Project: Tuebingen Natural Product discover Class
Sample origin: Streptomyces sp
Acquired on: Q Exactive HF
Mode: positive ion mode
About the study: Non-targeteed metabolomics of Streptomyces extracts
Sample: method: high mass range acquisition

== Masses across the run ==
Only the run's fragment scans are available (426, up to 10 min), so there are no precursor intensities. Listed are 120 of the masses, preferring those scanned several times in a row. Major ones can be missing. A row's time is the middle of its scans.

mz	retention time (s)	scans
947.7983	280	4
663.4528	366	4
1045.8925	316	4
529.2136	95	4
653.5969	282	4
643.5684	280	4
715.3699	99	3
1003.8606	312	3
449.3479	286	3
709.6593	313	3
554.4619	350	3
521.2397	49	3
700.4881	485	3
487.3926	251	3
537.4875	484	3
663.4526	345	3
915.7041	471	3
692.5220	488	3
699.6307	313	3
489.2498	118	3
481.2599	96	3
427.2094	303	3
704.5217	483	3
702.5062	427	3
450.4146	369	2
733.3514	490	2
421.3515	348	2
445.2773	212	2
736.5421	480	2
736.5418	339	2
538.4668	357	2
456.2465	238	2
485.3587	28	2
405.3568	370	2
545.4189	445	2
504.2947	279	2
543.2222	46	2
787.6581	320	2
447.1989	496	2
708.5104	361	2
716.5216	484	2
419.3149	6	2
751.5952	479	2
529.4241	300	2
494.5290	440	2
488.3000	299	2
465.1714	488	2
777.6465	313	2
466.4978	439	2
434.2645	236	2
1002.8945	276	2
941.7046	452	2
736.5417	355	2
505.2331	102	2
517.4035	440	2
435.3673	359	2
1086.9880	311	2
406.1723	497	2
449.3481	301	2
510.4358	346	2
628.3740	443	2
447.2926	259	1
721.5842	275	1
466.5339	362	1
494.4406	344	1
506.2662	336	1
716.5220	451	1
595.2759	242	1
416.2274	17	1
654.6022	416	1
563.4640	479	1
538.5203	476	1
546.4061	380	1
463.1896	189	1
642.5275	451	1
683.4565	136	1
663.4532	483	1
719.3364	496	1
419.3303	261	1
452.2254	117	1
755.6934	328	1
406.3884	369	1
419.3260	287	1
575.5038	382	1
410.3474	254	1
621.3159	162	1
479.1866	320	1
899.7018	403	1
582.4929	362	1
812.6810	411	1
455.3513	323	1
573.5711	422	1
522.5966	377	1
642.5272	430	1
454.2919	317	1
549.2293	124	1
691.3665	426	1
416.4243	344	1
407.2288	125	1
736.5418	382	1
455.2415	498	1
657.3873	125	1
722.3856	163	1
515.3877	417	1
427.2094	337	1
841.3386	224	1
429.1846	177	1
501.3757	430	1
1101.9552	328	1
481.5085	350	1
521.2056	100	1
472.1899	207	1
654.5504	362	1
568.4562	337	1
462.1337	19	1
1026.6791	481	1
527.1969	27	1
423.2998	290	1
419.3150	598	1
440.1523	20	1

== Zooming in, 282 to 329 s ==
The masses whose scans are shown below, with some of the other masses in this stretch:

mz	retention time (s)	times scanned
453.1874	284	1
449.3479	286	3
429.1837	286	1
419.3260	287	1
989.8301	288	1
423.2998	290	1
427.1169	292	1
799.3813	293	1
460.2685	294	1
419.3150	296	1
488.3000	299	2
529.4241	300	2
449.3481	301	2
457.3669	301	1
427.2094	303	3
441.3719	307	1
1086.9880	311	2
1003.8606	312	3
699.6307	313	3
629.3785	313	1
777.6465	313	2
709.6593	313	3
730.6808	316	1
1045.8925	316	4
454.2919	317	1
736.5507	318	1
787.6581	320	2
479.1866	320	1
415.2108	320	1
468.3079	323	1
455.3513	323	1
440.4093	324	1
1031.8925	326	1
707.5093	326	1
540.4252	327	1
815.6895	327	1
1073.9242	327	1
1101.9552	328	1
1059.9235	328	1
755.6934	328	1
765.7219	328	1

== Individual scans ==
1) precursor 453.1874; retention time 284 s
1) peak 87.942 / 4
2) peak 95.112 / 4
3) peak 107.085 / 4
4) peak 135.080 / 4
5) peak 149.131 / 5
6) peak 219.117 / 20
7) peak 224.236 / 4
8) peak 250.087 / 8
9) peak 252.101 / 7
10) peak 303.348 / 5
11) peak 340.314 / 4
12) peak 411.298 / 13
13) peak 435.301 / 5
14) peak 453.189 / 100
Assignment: Tentative composition C24H30NaO7+. This ion alone may not settle the call.

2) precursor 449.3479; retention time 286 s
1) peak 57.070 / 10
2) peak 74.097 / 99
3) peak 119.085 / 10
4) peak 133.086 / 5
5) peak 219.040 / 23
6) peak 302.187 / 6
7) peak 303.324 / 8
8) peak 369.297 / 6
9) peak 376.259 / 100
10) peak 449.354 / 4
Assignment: By mass alone: 133.086 C6H13O3+, 119.085 C9H11+, 74.097 C4H12N+.

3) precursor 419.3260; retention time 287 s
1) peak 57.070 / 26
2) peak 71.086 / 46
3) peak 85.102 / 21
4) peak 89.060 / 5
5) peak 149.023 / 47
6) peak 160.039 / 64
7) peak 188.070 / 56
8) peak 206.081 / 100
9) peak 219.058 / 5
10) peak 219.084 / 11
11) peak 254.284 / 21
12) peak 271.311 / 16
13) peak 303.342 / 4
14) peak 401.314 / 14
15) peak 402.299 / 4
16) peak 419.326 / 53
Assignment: By mass alone: 149.023 C8H5O3+, 89.060 C4H9O2+, 85.102 C6H13+, 71.086 C5H11+.

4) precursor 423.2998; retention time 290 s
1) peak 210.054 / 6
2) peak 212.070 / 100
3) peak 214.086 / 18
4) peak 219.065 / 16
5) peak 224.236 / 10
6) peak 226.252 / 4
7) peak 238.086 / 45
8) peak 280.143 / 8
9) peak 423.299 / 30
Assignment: Tentative formulas, best first: C27H39N2O2+, score 0.30.

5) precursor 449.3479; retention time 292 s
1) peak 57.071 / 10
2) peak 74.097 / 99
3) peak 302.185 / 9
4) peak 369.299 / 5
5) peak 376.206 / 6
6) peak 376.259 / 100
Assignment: By mass alone: 74.097 C4H12N+. Tentative formulas, best first: C25H45N4O3+, score 0.44.

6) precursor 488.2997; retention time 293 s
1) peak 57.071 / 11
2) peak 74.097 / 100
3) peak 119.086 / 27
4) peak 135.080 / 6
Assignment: Tentative formulas, best first: C28H42NO6+, score 0.59. If C28H42NO6+: peaks explained: 135.080 C9H11O+, 119.086 C9H11+, 74.097 C4H12N+, 57.071 C4H9+.

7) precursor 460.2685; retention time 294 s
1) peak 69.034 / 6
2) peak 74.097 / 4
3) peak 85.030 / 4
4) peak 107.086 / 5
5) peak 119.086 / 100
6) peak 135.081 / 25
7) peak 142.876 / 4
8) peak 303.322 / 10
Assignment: Tentative formulas, best first: C26H38NO6+, score 0.56. If C26H38NO6+: assigned ions: 135.081 C9H11O+, 119.086 C9H11+, 107.086 C8H11+, 74.097 C4H12N+, 69.034 C4H5O+. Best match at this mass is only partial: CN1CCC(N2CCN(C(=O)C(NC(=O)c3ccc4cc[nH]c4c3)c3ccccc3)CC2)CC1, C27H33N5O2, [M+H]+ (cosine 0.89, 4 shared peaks).

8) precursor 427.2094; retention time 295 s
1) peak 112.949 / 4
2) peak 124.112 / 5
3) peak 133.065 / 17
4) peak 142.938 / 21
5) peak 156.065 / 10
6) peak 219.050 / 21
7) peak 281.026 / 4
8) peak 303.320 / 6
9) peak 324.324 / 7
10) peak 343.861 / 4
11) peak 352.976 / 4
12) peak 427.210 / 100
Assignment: By mass alone: 156.065 C7H10NO3+, 124.112 C8H14N+.

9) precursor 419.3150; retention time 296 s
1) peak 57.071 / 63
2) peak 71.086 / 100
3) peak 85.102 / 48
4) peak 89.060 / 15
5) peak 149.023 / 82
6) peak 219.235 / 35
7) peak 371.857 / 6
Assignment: Ion C26H43O4+, likely [M+H]+ of C26H42O4; structure open. (p = 0.96). Likely class: Benzene and substituted derivatives.
Assigned peaks: 149.023: C8H5O3+ | 85.102: C6H13+ | 71.086: C5H11+ | 57.071: C4H9+

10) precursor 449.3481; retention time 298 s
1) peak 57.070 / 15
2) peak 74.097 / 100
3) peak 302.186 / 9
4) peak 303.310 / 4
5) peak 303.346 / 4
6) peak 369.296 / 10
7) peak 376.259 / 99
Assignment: Tentative formulas, best first: C25H45N4O3+, score 0.57. If right, neutral C25H44N4O3, [M+H]+. If C25H45N4O3+: assigned ions: 376.259 C21H34N3O3+, 74.097 C4H12N+, 57.070 C4H9+.

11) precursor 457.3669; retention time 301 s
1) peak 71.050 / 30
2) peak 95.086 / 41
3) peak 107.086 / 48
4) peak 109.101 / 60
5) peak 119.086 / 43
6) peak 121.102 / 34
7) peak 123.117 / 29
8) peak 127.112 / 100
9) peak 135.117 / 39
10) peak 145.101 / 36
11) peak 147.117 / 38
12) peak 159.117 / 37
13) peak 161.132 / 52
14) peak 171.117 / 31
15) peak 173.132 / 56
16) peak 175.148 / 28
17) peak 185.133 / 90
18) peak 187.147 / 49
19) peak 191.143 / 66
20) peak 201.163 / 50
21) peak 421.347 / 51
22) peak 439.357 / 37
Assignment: The ion is C30H49O3+. (p = 1.00).
Assigned peaks: 439.357: C30H47O2+ (loss of H2O) | 421.347: C30H45O+ (loss of 2 H2O) | 191.143: C13H19O+ | 187.147: C14H19+ | 185.133: C14H17+ | 175.148: C13H19+ | 173.132: C13H17+ | 171.117: C13H15+ | 161.132: C12H17+ | 159.117: C12H15+ | 147.117: C11H15+ | 145.101: C11H13+ | 135.117: C10H15+ | 127.112: C8H15O+ | 123.117: C9H15+ | 121.102: C9H13+ | 119.086: C9H11+ | 109.101: C8H13+ | 107.086: C8H11+ | 95.086: C7H11+ | 71.050: C4H7O+

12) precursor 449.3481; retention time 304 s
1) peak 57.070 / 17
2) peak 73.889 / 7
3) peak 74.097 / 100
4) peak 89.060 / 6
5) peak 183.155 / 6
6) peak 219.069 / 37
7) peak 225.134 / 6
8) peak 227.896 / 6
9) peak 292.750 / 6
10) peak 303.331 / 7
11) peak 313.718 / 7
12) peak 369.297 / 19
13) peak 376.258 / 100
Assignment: By mass alone: 89.060 C4H9O2+, 74.097 C4H12N+.

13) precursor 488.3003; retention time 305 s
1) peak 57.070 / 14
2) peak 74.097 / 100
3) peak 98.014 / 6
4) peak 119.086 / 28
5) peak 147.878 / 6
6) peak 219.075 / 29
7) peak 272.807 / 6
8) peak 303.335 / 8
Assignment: By mass alone: 119.086 C9H11+, 74.097 C4H12N+, 57.070 C4H9+.

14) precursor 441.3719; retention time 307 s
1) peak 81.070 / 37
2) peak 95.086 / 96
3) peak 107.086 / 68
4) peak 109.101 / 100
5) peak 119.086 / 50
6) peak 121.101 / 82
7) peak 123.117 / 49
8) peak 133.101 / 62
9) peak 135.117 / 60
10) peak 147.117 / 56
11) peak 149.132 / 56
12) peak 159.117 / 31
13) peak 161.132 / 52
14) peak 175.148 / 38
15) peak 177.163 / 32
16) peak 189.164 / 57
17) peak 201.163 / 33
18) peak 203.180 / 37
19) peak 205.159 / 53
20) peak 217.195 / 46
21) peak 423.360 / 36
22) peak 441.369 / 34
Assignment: The ion is C30H49O2+. (p = 1.00). Likely class: Prenol lipids.
Assigned peaks: 441.369: precursor | 217.195: C16H25+ | 205.159: C14H21O+ | 203.180: C15H23+ | 189.164: C14H21+ | 175.148: C13H19+ | 161.132: C12H17+ | 159.117: C12H15+ | 149.132: C11H17+ | 147.117: C11H15+ | 135.117: C10H15+ | 133.101: C10H13+ | 123.117: C9H15+ | 121.101: C9H13+ | 119.086: C9H11+ | 109.101: C8H13+ | 107.086: C8H11+ | 95.086: C7H11+ | 81.070: C6H9+

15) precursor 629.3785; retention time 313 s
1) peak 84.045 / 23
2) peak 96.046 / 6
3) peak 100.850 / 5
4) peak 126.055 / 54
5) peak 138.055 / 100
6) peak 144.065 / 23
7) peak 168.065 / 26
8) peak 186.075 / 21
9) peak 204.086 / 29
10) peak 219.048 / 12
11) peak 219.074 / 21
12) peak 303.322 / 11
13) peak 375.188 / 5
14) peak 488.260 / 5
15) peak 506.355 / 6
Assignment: Tentative composition C35H53N2O8+. (p = 0.79).
Assigned peaks: 204.086: C8H14NO5+ | 186.075: C8H12NO4+ | 168.065: C8H10NO3+ | 144.065: C6H10NO3+ | 138.055: C7H8NO2+ | 126.055: C6H8NO2+ | 84.045: C4H6NO+

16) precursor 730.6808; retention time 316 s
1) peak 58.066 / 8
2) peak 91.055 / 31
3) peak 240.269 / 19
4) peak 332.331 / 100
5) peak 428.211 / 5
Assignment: By mass alone: 91.055 C7H7+, 58.066 C3H8N+.

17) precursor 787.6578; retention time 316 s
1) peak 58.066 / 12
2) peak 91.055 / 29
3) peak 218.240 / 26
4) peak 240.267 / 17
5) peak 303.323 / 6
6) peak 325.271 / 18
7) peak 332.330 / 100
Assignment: By mass alone: 91.055 C7H7+, 58.066 C3H8N+.

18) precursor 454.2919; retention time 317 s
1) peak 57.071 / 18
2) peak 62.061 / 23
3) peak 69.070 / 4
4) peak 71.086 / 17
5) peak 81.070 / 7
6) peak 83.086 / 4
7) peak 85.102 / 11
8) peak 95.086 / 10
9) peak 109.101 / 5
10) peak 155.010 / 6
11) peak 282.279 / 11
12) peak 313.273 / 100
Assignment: [M+H]+ of LPE 16:0, C21H44NO7P (rule-based lipid annotation).
Assigned peaks: 282.279: C18H36NO+ (loss of C3H9O6P) | 155.010: C3H8O5P+ | 109.101: C8H13+ | 95.086: C7H11+ | 85.102: C6H13+ | 83.086: C6H11+ | 81.070: C6H9+ | 71.086: C5H11+ | 69.070: C5H9+ | 62.061: C2H8NO+ | 57.071: C4H9+

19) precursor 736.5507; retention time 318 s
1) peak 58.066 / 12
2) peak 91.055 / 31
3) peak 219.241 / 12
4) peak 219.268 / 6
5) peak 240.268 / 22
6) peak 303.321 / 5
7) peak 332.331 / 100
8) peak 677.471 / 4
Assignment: By mass alone: 91.055 C7H7+. Tentative formulas, best first: C46H74NO6+, score 0.45.

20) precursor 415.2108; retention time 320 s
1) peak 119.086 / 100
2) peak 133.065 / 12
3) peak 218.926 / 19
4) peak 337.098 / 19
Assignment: Tentative composition C24H31O6+. (p = 0.51).
Candidates, with the chance of each: 0.14 Dimethyldibenzylidene sorbitol, Cc1ccc(C2OC3COC(c4ccc(C)c(C)c4)OC3C(C(O)CO)O2)cc1C as [M+H]+ | 0.04 Schizandrin, COc1cc2c(c(OC)c1OC)-c1c(cc(OC)c(OC)c1OC)CC(C)(O)C(C)C2 as [M+H-H2O]+ | 0.82 none of these
Assigned peaks: 133.065: C9H9O+ | 119.086: C9H11+

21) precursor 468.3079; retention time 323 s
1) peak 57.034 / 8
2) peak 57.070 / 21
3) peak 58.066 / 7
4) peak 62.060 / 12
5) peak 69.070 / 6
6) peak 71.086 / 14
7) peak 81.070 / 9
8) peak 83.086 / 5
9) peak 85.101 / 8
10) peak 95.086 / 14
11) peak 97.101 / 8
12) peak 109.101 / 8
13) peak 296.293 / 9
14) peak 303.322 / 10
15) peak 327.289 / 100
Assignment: LPE 17:0, C22H46NO7P, [M+H]+; lysophosphatidylethanolamine by its class-specific fragments.
Assigned peaks: 109.101: C8H13+ | 97.101: C7H13+ | 95.086: C7H11+ | 85.101: C6H13+ | 83.086: C6H11+ | 81.070: C6H9+ | 71.086: C5H11+ | 69.070: C5H9+ | 62.060: C2H8NO+ | 58.066: C3H8N+ | 57.070: C4H9+ | 57.034: C3H5O+

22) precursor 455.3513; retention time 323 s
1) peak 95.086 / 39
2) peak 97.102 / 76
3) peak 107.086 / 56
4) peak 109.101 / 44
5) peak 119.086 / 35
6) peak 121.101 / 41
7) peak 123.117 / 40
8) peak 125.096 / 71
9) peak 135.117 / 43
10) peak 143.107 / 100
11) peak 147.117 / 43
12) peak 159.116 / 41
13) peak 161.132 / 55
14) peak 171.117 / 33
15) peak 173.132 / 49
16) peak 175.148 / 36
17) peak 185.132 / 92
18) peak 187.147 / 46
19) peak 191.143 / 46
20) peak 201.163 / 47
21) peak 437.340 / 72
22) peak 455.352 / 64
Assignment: The ion is C30H47O3+. (p = 1.00).
Assigned peaks: 455.352: precursor | 201.163: C15H21+ | 191.143: C13H19O+ | 187.147: C14H19+ | 185.132: C14H17+ | 175.148: C13H19+ | 173.132: C13H17+ | 171.117: C13H15+ | 161.132: C12H17+ | 159.116: C12H15+ | 147.117: C11H15+ | 143.107: C8H15O2+ | 135.117: C10H15+ | 125.096: C8H13O+ | 123.117: C9H15+ | 121.101: C9H13+ | 119.086: C9H11+ | 109.101: C8H13+ | 107.086: C8H11+ | 97.102: C7H13+ | 95.086: C7H11+

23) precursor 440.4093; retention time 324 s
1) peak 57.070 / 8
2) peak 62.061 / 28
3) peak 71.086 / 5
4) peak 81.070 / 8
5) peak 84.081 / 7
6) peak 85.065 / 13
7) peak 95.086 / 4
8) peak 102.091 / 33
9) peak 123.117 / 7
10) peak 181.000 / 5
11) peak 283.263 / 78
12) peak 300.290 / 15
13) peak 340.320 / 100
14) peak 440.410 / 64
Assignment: Ion C27H54NO3+, likely [M+H]+ of C27H53NO3; structure open. (p = 0.98). Likely class: Fatty Acyls.
Candidates for C27H53NO3 [M+H]+, with the chance of each: 0.20 CCCCCCCCCCCCCCCC(=O)OCCN1C(C)(C)CC(O)CC1(C)C (in silico) | 0.80 none of these
Assigned peaks: 440.410: precursor | 300.290: C18H38NO2+ (loss of C9H16O) | 283.263: C18H35O2+ (loss of C9H19NO) | 123.117: C9H15+ | 102.091: C5H12NO+ | 95.086: C7H11+ | 85.065: C5H9O+ | 84.081: C5H10N+ | 81.070: C6H9+ | 71.086: C5H11+ | 62.061: C2H8NO+ | 57.070: C4H9+

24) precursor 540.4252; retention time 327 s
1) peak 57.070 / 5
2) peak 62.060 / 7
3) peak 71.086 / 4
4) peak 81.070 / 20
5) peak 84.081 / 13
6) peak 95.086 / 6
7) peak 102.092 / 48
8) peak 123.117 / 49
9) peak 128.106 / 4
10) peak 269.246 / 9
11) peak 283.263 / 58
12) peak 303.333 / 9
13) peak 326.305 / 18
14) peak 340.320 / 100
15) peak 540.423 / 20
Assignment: Ion C31H58NO6+, likely [M+H]+ of C31H57NO6; structure open. (p = 0.94). Likely class: Fatty Acyls.
Candidates for C31H57NO6 [M+H]+, with the chance of each: 0.23 CCCCCCCCCCCCCCCC(=O)OCCN1C(C)(C)CC(OC(=O)CCC(=O)O)CC1(C)C (in silico) | 0.77 none of these
Assigned peaks: 540.423: precursor | 326.305: C20H40NO2+ | 283.263: C18H35O2+ | 123.117: C9H15+ | 102.092: C5H12NO+ | 95.086: C7H11+ | 84.081: C5H10N+ | 81.070: C6H9+ | 71.086: C5H11+ | 62.060: C2H8NO+ | 57.070: C4H9+

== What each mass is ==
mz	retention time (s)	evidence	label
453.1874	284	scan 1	tentatively C24H30NaO7+
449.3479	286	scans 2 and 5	no label
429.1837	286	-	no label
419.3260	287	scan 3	no label
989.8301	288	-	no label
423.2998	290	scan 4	no label
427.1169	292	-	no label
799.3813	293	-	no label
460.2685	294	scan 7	no label
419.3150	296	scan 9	probably C26H42O4 [M+H]+
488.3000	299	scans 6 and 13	no label
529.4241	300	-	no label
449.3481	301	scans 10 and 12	no label
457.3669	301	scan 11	C30H49O3+
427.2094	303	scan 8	no label
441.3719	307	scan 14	C30H49O2+
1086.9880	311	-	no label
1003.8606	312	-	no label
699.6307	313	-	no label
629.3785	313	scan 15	tentatively C35H53N2O8+
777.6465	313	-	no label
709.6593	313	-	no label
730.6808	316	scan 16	no label
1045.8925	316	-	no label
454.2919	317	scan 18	LPE 16:0, C21H44NO7P [M+H]+
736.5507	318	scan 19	no label
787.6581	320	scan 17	no label
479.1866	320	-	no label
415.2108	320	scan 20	tentatively C24H31O6+
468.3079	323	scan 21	LPE 17:0, C22H46NO7P [M+H]+
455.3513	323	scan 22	C30H47O3+
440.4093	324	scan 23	probably C27H53NO3 [M+H]+
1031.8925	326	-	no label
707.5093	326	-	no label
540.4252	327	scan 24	probably C31H57NO6 [M+H]+
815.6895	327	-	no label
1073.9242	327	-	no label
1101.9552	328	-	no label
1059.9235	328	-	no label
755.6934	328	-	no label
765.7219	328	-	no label